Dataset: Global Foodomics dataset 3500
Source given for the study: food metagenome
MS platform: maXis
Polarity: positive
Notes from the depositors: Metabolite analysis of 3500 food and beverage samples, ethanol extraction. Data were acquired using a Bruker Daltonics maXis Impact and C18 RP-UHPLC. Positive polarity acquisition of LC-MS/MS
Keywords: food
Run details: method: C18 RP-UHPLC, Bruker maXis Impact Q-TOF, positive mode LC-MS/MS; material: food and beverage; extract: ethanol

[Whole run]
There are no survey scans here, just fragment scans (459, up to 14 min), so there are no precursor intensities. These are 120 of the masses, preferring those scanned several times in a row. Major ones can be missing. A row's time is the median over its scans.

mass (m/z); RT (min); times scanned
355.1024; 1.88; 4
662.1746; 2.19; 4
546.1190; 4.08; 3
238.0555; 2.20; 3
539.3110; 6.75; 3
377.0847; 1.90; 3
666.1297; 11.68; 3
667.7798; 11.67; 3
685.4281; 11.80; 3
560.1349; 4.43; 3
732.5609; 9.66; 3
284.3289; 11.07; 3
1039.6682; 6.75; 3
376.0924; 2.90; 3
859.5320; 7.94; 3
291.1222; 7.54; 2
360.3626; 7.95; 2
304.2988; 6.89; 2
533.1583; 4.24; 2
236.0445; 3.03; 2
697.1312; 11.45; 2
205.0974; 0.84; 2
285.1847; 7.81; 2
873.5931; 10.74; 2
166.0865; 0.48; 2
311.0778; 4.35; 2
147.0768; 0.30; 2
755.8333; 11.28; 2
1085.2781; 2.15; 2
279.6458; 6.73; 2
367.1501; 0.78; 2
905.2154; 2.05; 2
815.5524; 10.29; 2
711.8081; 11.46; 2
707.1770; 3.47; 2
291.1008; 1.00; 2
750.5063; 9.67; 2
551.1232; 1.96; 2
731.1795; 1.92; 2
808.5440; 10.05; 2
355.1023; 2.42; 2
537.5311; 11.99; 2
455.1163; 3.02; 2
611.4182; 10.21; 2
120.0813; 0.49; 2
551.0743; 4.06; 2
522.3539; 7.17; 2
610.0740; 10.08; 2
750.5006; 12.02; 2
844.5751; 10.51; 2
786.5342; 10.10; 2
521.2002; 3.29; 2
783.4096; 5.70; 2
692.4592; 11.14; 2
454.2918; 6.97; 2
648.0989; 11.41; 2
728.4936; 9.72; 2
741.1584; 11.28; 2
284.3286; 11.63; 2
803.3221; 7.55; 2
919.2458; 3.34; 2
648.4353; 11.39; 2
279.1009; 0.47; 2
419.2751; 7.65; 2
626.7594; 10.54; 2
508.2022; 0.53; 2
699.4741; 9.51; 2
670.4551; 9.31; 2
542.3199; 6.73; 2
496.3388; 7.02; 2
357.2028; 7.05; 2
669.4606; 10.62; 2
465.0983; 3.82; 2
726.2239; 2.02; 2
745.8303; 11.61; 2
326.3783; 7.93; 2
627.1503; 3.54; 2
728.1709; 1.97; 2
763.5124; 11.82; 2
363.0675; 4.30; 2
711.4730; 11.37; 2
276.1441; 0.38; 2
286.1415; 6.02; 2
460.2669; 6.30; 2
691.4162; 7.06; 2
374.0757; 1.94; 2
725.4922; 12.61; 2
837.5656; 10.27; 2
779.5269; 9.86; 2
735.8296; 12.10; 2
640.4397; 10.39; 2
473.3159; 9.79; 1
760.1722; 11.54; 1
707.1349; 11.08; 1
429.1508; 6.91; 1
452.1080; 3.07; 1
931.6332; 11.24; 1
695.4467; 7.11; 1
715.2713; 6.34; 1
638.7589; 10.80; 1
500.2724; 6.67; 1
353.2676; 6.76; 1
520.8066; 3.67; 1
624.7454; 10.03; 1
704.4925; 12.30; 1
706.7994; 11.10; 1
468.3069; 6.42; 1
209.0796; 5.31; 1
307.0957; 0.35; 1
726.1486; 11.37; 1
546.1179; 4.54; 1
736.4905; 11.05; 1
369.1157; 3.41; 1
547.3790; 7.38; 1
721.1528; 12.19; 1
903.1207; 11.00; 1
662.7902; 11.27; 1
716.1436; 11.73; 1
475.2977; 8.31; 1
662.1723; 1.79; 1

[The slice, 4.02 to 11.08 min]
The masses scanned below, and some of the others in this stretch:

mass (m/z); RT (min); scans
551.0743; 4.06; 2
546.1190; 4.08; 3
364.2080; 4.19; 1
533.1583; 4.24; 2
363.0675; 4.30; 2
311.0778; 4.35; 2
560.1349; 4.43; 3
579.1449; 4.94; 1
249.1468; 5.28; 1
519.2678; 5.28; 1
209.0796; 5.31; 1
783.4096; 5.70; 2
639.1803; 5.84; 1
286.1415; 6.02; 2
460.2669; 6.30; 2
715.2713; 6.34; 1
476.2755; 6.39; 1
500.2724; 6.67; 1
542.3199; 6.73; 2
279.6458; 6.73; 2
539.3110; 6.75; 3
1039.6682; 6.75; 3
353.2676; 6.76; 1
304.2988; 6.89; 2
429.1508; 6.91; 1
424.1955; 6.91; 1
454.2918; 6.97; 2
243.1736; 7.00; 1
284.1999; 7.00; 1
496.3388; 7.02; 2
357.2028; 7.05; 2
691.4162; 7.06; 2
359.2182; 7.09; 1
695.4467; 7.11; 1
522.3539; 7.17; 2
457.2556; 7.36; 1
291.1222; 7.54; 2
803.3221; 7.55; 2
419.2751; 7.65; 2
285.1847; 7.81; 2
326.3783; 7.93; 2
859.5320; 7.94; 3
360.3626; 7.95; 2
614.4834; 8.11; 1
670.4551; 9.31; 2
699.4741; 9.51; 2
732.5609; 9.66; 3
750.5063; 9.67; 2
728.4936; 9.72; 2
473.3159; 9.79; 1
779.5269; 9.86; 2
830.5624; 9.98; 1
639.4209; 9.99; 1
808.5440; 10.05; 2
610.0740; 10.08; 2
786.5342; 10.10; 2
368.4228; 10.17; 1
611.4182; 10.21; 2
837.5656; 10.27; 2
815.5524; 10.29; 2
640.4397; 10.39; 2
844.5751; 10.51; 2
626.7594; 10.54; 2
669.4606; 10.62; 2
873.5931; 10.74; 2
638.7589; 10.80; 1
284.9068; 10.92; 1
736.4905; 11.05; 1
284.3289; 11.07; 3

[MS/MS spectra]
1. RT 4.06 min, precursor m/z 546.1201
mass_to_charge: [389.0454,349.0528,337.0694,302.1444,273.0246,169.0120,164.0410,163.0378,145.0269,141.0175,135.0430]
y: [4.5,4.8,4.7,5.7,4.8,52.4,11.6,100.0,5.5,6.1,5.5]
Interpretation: Putatively 3,4-bis[[(E)-3-(3,4-dihydroxyphenyl)prop-2-enoyl]oxy]-3,4-dihydro-2H-pyran-2,6-dicarboxylic acid (C25H20O13, [M+NH4]+): O=C(C=Cc1ccc(O)c(O)c1)OC1C=C(C(=O)O)OC(C(=O)O)C1OC(=O)C=Cc1ccc(O)c(O)c1.
Fragment ions: 135.0430 C8H7O2+ from *C=Cc1ccc(O)c(O)c1; 141.0175 C6H5O4+; 145.0269 C9H5O2+; 163.0378 C9H7O3+ caffeoyl acylium; 169.0120 C7H5O5+

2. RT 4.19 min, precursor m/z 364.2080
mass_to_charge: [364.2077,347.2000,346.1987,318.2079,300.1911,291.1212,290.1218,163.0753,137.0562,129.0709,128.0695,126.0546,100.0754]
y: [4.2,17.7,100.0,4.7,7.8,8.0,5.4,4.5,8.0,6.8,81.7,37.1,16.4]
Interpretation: C20H30NO5+; most likely C20H29NO5 as [M+H]+. No structure assigned. Confidence 0.94.
Chance of each structure for C20H29NO5 [M+H]+: C=C1CCC(O)C2(C)CCC3C(CN4CCCC4C(=O)O)C(=O)OC3C12: 0.14; CC1=C2C3OC(=O)C(CN4CCCC4C(=O)O)C3(O)CCC2(C)CCC1: 0.05; CC1=CC(O)C2C(CC(C)=CCC1)OC(=O)C2CN1CCCC1C(=O)O (in silico): 0.05; something else: 0.76
Fragment ions: 100.0754 C5H10NO+; 126.0546 C6H8NO2+; 128.0695 C6H10NO2+; 163.0753 C10H11O2+; 291.1212 C16H19O5+ loss of C4H11N; 318.2079 C19H28NO3+ loss of CH2O2; 346.1987 C20H28NO4+ loss of H2O

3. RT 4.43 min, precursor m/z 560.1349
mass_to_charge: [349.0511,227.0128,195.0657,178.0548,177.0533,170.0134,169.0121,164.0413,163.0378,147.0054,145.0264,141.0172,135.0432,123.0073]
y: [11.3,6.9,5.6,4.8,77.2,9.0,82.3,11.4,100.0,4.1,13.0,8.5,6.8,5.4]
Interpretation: C26H26NO13+; most likely C26H22O13 as [M+NH4]+. No structure assigned. Confidence 0.92.
Fragment ions: 135.0432 C8H7O2+; 141.0172 C6H5O4+; 163.0378 C9H7O3+; 169.0121 C7H5O5+; 177.0533 C10H9O3+; 195.0657 C10H11O4+

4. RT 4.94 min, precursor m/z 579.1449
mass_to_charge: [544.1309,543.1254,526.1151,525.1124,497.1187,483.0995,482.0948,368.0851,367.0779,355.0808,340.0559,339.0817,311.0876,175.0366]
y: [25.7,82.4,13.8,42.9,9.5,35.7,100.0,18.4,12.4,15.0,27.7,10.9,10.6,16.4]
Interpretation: C30H27O12+; most likely C30H26O12 as [M+H]+. No structure assigned. Confidence 0.98.
Chance of each structure for C30H26O12 [M+H]+: COc1cc(O)c(C(=O)O)c(-c2c(C)cc(O)c(O)c2-c2c(O)c(O)cc(C)c2-c2cc(OC)cc(O)c2C(=O)O)c1: 0.15; COc1cc(C=CC(=O)O)cc(C(=Cc2cc(OC)c(O)c(-c3cc(C=CC(=O)O)cc(OC)c3O)c2)C(=O)O)c1O: 0.13; something else: 0.72
Fragment ions: 355.0808 C19H15O7+; 497.1187 C29H21O8+; 525.1124 C30H21O9+ loss of 3 H2O; 543.1254 C30H23O10+ loss of 2 H2O

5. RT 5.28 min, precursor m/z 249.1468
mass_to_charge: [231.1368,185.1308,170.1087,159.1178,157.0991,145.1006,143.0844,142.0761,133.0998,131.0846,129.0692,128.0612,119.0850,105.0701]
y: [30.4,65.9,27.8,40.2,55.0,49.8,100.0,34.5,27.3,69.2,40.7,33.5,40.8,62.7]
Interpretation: C15H21O3+; most likely C15H20O3 as [M+H]+. No structure assigned. Confidence 0.93.
Fragment ions: 105.0701 C8H9+; 119.0850 C9H11+; 129.0692 C10H9+; 131.0846 C10H11+; 133.0998 C10H13+; 143.0844 C11H11+; 145.1006 C11H13+; 159.1178 C12H15+ loss of C3H6O3; 185.1308 C14H17+ loss of CH2O2 + H2O; 231.1368 C15H19O2+ loss of H2O

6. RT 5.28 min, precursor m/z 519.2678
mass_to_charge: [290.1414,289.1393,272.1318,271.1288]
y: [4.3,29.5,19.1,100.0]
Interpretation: Appears at about the same time as scan 5, and together they fit one molecule, C15H20O3, as [M+H]+ there and [2M+Na]+ here. That would make the ion C30H40NaO6+.
Fragment ions: 271.1288 C15H20NaO3+; 289.1393 C15H22NaO4+

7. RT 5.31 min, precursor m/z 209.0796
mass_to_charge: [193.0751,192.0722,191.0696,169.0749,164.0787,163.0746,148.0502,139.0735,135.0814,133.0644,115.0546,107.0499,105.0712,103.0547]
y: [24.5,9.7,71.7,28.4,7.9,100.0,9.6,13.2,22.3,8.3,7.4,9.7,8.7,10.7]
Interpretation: C11H13O4+; most likely C11H12O4 as [M+H]+. No structure assigned. Confidence 0.96.
Fragment ions: 103.0547 C8H7+; 105.0712 C8H9+; 107.0499 C7H7O+; 115.0546 C9H7+ loss of C2H6O4; 133.0644 C9H9O+ loss of C2H4O3; 135.0814 C9H11O+ loss of C2H2O3; 163.0746 C10H11O2+ loss of CH2O2; 191.0696 C11H11O3+ loss of H2O

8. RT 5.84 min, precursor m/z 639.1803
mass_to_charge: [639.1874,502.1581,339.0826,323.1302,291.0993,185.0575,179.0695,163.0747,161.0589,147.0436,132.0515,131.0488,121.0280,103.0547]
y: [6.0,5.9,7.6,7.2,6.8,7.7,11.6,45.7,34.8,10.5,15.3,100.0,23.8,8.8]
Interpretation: C34H32NaO11+; most likely C34H32O11 as [M+Na]+. No structure assigned. Confidence 0.97. Class: Furanoid lignans.
Chance of each structure for C34H32O11 [M+Na]+: COc1cc(C(O)C(COC(=O)c2ccc(O)cc2)Oc2ccc(C=CCOC(=O)c3ccc(O)cc3)cc2OC)ccc1O (in silico): 0.16; COc1ccc(C(O)C(COC(=O)c2ccc(O)cc2)Oc2ccc(C=CCOC(=O)c3ccc(O)cc3)cc2OC)cc1O (in silico): 0.08; something else: 0.76
Fragment ions: 103.0547 C8H7+; 131.0488 C9H7O+; 185.0575 C10H10NaO2+; 639.1874 C34H32NaO11+ precursor

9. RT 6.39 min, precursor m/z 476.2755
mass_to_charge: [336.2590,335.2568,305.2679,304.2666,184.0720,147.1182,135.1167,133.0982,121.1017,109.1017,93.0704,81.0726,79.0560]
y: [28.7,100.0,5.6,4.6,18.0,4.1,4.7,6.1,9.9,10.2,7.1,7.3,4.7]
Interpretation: The ion is C23H43NO7P+. Confidence 1.00.
Fragment ions: 79.0560 C6H7+; 93.0704 C7H9+; 109.1017 C8H13+; 121.1017 C9H13+; 135.1167 C10H15+; 147.1182 C11H15+; 184.0720 C5H15NO4P+; 304.2666 C20H34NO+; 305.2679 C17H37O4+; 335.2568 C21H35O3+

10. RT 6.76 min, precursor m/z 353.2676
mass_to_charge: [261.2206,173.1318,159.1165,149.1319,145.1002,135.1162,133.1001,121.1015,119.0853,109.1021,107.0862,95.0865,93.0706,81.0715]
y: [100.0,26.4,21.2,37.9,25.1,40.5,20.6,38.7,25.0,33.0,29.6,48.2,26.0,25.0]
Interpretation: Lipid MG 18:3 (C21H36O4, [M+H]+); chains and positions are not fixed. Confidence 0.92.
Fragment ions: 81.0715 C6H9+; 93.0706 C7H9+; 95.0865 C7H11+; 107.0862 C8H11+; 109.1021 C8H13+; 119.0853 C9H11+; 121.1015 C9H13+; 133.1001 C10H13+; 135.1162 C10H15+; 145.1002 C11H13+; 149.1319 C11H17+; 159.1165 C12H15+; 173.1318 C13H17+; 261.2206 C18H29O+ loss of C3H8O3

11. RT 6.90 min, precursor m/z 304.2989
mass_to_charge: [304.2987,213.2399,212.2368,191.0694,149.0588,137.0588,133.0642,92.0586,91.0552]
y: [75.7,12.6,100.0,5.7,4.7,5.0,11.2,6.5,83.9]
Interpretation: [M]+ of C21H38N; probably Benzododecinium, CCCCCCCCCCCC[N+](C)(C)Cc1ccccc1 or a near isomer. This scan alone may not settle the call. Confidence 0.90.
Fragment ions: 91.0552 C7H7+; 212.2368 C14H30N+ loss of C7H8; 304.2987 C21H38N+ precursor

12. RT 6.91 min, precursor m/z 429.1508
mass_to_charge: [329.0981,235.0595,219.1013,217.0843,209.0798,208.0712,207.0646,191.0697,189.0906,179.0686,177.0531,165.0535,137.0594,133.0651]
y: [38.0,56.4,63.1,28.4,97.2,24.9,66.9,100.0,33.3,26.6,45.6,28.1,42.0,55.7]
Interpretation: C21H26NaO8+; most likely C21H26O8 as [M+Na]+. No structure assigned. Confidence 0.90. Class: Benzodioxoles. This scan alone may not settle the call.
Chance of each structure for C21H26O8 [M+Na]+: CC=C(C)C(=O)OC(c1cc(OC)c2c(c1)OCO2)C(C)OC(=O)C1(C)OC1C: 0.15; COc1cc(C(OC(=O)C=C(C)C)C(C)OC(=O)C2(C)OC2C)cc2c1OCO2: 0.12; something else: 0.73
Fragment ions: 133.0651 C9H9O+; 137.0594 C8H9O2+; 329.0981 C16H18NaO6+

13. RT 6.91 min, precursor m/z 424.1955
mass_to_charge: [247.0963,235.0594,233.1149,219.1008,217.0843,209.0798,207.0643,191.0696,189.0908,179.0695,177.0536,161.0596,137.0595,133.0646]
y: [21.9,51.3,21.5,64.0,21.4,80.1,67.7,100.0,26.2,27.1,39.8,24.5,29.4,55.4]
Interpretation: Appears at about the same time as scan 12, and the two masses fit one molecule, C21H26O8, as [M+Na]+ there and [M+NH4]+ here. The ion is then C21H30NO8+.
Fragment ions: 133.0646 C9H9O+; 137.0595 C8H9O2+; 161.0596 C10H9O2+; 177.0536 C10H9O3+; 179.0695 C10H11O3+; 189.0908 C12H13O2+; 191.0696 C11H11O3+; 207.0643 C11H11O4+; 209.0798 C11H13O4+; 217.0843 C13H13O3+; 219.1008 C13H15O3+; 233.1149 C14H17O3+; 235.0594 C12H11O5+; 247.0963 C14H15O4+

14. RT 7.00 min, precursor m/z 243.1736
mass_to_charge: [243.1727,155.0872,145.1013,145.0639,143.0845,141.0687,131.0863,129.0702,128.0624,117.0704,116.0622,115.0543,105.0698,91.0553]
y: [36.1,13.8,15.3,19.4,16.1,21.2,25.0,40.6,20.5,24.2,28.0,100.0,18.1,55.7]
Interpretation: The ion is C17H23O+. Confidence 1.00.
Fragment ions: 91.0553 C7H7+; 105.0698 C8H9+; 115.0543 C9H7+; 117.0704 C9H9+; 129.0702 C10H9+; 131.0863 C10H11+; 141.0687 C11H9+; 143.0845 C11H11+; 145.0639 C10H9O+ loss of C7H14; 145.1013 C11H13+ loss of C6H10O; 155.0872 C12H11+ loss of C5H12O; 243.1727 C17H23O+ precursor

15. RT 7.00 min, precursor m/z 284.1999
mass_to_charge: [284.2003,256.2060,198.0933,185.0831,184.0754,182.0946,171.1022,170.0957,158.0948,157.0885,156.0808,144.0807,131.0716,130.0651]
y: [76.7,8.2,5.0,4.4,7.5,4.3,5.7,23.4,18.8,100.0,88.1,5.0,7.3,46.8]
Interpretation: C19H26NO+; most likely C19H25NO as [M+H]+. No structure assigned. Confidence 0.93.
Fragment ions: 130.0651 C9H8N+; 144.0807 C10H10N+; 156.0808 C11H10N+; 170.0957 C12H12N+; 182.0946 C13H12N+; 184.0754 C12H10NO+; 198.0933 C13H12NO+ loss of C6H14; 256.2060 C18H26N+ loss of CO; 284.2003 C19H26NO+ precursor

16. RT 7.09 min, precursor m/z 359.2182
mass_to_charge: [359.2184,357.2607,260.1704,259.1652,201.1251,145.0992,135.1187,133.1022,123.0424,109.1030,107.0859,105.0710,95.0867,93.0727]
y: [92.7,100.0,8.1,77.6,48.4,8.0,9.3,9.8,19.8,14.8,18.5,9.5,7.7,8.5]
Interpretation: C20H32NaO4+; most likely C20H32O4 as [M+Na]+. No structure assigned. Confidence 0.94.
Fragment ions: 95.0867 C7H11+; 105.0710 C8H9+; 107.0859 C8H11+; 109.1030 C8H13+; 133.1022 C10H13+; 135.1187 C10H15+; 201.1251 C12H18NaO+; 259.1652 C15H24NaO2+; 359.2184 C20H32NaO4+ precursor

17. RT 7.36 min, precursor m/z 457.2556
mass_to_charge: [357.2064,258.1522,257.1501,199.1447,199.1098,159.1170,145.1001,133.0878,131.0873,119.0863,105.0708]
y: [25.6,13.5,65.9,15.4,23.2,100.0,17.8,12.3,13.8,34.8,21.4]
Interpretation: Ranked ion formulas (unconfirmed): C25H38NaO6+, score 0.12.

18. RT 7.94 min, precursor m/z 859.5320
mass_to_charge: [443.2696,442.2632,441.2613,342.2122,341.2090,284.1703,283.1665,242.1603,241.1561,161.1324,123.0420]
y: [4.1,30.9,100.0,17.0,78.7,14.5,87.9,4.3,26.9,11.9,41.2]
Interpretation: Best ion formula, uncertain: C50H76NaO10+. Confidence 0.80.
Fragment ions: 123.0420 C5H8NaO2+; 161.1324 C12H17+

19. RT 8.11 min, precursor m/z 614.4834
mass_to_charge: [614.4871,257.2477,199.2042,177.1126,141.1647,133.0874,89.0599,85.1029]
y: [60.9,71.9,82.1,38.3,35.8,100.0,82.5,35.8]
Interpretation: Tentatively CCCCCCCCCCCCCOCCOCCOCCOCCOCCOCCOCCOCCOCCO or a related isomer (C31H64O10, [M+NH4]+). Confidence 0.60. Class: Organooxygen compounds.
Fragment ions: 85.1029 C6H13+; 89.0599 C4H9O2+; 133.0874 C6H13O3+; 141.1647 C10H21+; 177.1126 C8H17O4+; 199.2042 C13H27O+; 257.2477 C16H33O2+; 614.4871 C31H68NO10+ precursor

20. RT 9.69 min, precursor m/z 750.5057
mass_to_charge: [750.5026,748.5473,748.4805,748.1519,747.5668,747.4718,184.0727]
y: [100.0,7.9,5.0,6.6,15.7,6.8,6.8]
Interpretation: Best ion formula, uncertain: C42H73NO8P+.

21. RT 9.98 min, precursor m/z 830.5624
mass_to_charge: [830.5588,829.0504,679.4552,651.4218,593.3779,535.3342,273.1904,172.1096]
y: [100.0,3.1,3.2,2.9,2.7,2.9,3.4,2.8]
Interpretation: Best ion formula, uncertain: C44H81NO11P+. This scan alone may not settle the call. Confidence 0.62.
Fragment ions: 593.3779 C30H58O9P+; 651.4218 C33H64O10P+; 830.5588 C44H81NO11P+ precursor

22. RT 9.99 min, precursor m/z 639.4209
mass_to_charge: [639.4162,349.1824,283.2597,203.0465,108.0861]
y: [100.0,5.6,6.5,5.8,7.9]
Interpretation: Best ion formula, uncertain: C37H60NaO7+. This ion alone may not settle the call.

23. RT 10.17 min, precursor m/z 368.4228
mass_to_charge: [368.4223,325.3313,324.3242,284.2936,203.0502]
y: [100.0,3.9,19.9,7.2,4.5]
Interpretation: Best ion formula, uncertain: C25H54N+.

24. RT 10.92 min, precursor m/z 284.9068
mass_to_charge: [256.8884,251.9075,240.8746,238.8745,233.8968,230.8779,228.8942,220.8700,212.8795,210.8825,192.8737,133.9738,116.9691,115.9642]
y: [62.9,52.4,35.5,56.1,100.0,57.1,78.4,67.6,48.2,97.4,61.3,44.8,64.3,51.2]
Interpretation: Reads as inorganic or metal-containing ion. Confidence 0.80.

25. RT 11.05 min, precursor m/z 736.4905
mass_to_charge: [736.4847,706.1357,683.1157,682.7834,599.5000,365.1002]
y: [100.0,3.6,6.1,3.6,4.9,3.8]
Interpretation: The ion is C39H72NNaO8P+. This scan alone may not settle the call.

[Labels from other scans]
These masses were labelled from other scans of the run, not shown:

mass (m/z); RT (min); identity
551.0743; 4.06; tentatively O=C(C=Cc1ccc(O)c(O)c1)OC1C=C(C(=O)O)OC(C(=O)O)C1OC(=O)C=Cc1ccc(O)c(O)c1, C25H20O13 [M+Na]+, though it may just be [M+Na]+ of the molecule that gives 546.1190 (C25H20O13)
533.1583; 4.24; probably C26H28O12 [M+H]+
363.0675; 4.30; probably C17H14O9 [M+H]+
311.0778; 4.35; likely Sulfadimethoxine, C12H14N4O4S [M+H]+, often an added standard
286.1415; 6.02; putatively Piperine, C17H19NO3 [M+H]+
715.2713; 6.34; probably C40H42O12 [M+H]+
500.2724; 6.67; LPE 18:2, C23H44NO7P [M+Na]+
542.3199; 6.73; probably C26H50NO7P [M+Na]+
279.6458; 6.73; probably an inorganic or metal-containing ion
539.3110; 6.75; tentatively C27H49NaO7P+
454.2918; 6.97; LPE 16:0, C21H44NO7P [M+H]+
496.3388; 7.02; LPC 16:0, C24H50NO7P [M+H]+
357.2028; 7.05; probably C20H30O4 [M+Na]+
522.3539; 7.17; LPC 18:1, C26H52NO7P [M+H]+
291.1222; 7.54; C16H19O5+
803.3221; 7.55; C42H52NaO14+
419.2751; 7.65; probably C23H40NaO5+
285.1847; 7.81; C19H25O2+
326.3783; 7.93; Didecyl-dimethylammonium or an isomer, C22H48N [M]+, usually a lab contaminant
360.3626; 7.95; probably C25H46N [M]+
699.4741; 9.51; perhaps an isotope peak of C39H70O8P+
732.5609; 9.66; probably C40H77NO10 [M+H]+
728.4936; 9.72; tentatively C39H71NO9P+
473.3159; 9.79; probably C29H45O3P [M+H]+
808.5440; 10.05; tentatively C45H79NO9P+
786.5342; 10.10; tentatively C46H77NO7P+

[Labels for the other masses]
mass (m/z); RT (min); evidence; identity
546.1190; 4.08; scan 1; putatively 3,4-bis[[(E)-3-(3,4-dihydroxyphenyl)prop-2-enoyl]oxy]-3,4-dihydro-2H-pyran-2,6-dicarboxylic acid, C25H20O13 [M+NH4]+
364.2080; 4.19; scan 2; probably C20H29NO5 [M+H]+
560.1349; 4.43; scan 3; probably C26H22O13 [M+NH4]+
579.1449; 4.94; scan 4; probably C30H26O12 [M+H]+
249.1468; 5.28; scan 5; probably C15H20O3 [M+H]+
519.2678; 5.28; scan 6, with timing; probably [2M+Na]+ of the molecule that gives 249.1468 (C15H20O3)
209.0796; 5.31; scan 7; probably C11H12O4 [M+H]+
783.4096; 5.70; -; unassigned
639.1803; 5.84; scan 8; probably C34H32O11 [M+Na]+
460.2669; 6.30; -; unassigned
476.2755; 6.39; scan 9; C23H43NO7P+
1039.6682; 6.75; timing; probably [2M+H]+ of the molecule that gives 542.3199 (C26H50NO7P)
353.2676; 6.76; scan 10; MG 18:3, C21H36O4 [M+H]+
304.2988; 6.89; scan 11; likely Benzododecinium or an isomer, C21H38N [M]+, usually a lab contaminant
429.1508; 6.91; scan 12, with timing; probably [M+Na]+ of the molecule that gives 424.1955 (C21H26O8)
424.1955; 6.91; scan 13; probably C21H26O8 [M+NH4]+
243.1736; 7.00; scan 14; C17H23O+
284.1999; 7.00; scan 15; probably C19H25NO [M+H]+
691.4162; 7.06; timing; probably [2M+Na]+ of the molecule that gives 357.2028 (C20H30O4)
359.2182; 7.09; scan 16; probably C20H32O4 [M+Na]+
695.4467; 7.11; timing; probably [2M+Na]+ of the molecule that gives 359.2182 (C20H32O4)
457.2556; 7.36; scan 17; unassigned
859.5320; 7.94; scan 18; tentatively C50H76NaO10+
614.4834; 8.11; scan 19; tentatively CCCCCCCCCCCCCOCCOCCOCCOCCOCCOCCOCCOCCOCCO or an isomer, C31H64O10 [M+NH4]+, usually a lab contaminant
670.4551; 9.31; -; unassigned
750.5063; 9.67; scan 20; tentatively C42H73NO8P+
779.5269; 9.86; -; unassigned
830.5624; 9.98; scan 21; tentatively C44H81NO11P+
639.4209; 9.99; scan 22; tentatively C37H60NaO7+
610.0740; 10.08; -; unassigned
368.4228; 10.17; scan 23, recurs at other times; tentatively C25H54N+ (perhaps background, or a peak's tail)
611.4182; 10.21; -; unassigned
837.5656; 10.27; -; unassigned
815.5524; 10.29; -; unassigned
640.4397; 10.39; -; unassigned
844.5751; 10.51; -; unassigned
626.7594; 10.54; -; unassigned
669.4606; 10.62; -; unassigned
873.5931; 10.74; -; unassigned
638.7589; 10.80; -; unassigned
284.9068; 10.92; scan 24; probably an inorganic or metal-containing ion
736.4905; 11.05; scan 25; probably C39H72NNaO8P+
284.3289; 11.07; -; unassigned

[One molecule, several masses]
- At 5.28 min, 2 masses probably come from one molecule, C15H20O3: 249.1468 [M+H]+ and 519.2678 [2M+Na]+.
- At 6.73 min, 2 masses probably come from one molecule, C26H50NO7P: 542.3199 [M+Na]+ and 1039.6682 [2M+H]+.
- At 6.91 min, 2 masses probably come from one molecule, C21H26O8: 424.1955 [M+NH4]+ and 429.1508 [M+Na]+.
- At 7.05 min, 2 masses probably come from one molecule, C20H30O4: 357.2028 [M+Na]+ and 691.4162 [2M+Na]+.
- At 7.09 min, 2 masses probably come from one molecule, C20H32O4: 359.2182 [M+Na]+ and 695.4467 [2M+Na]+.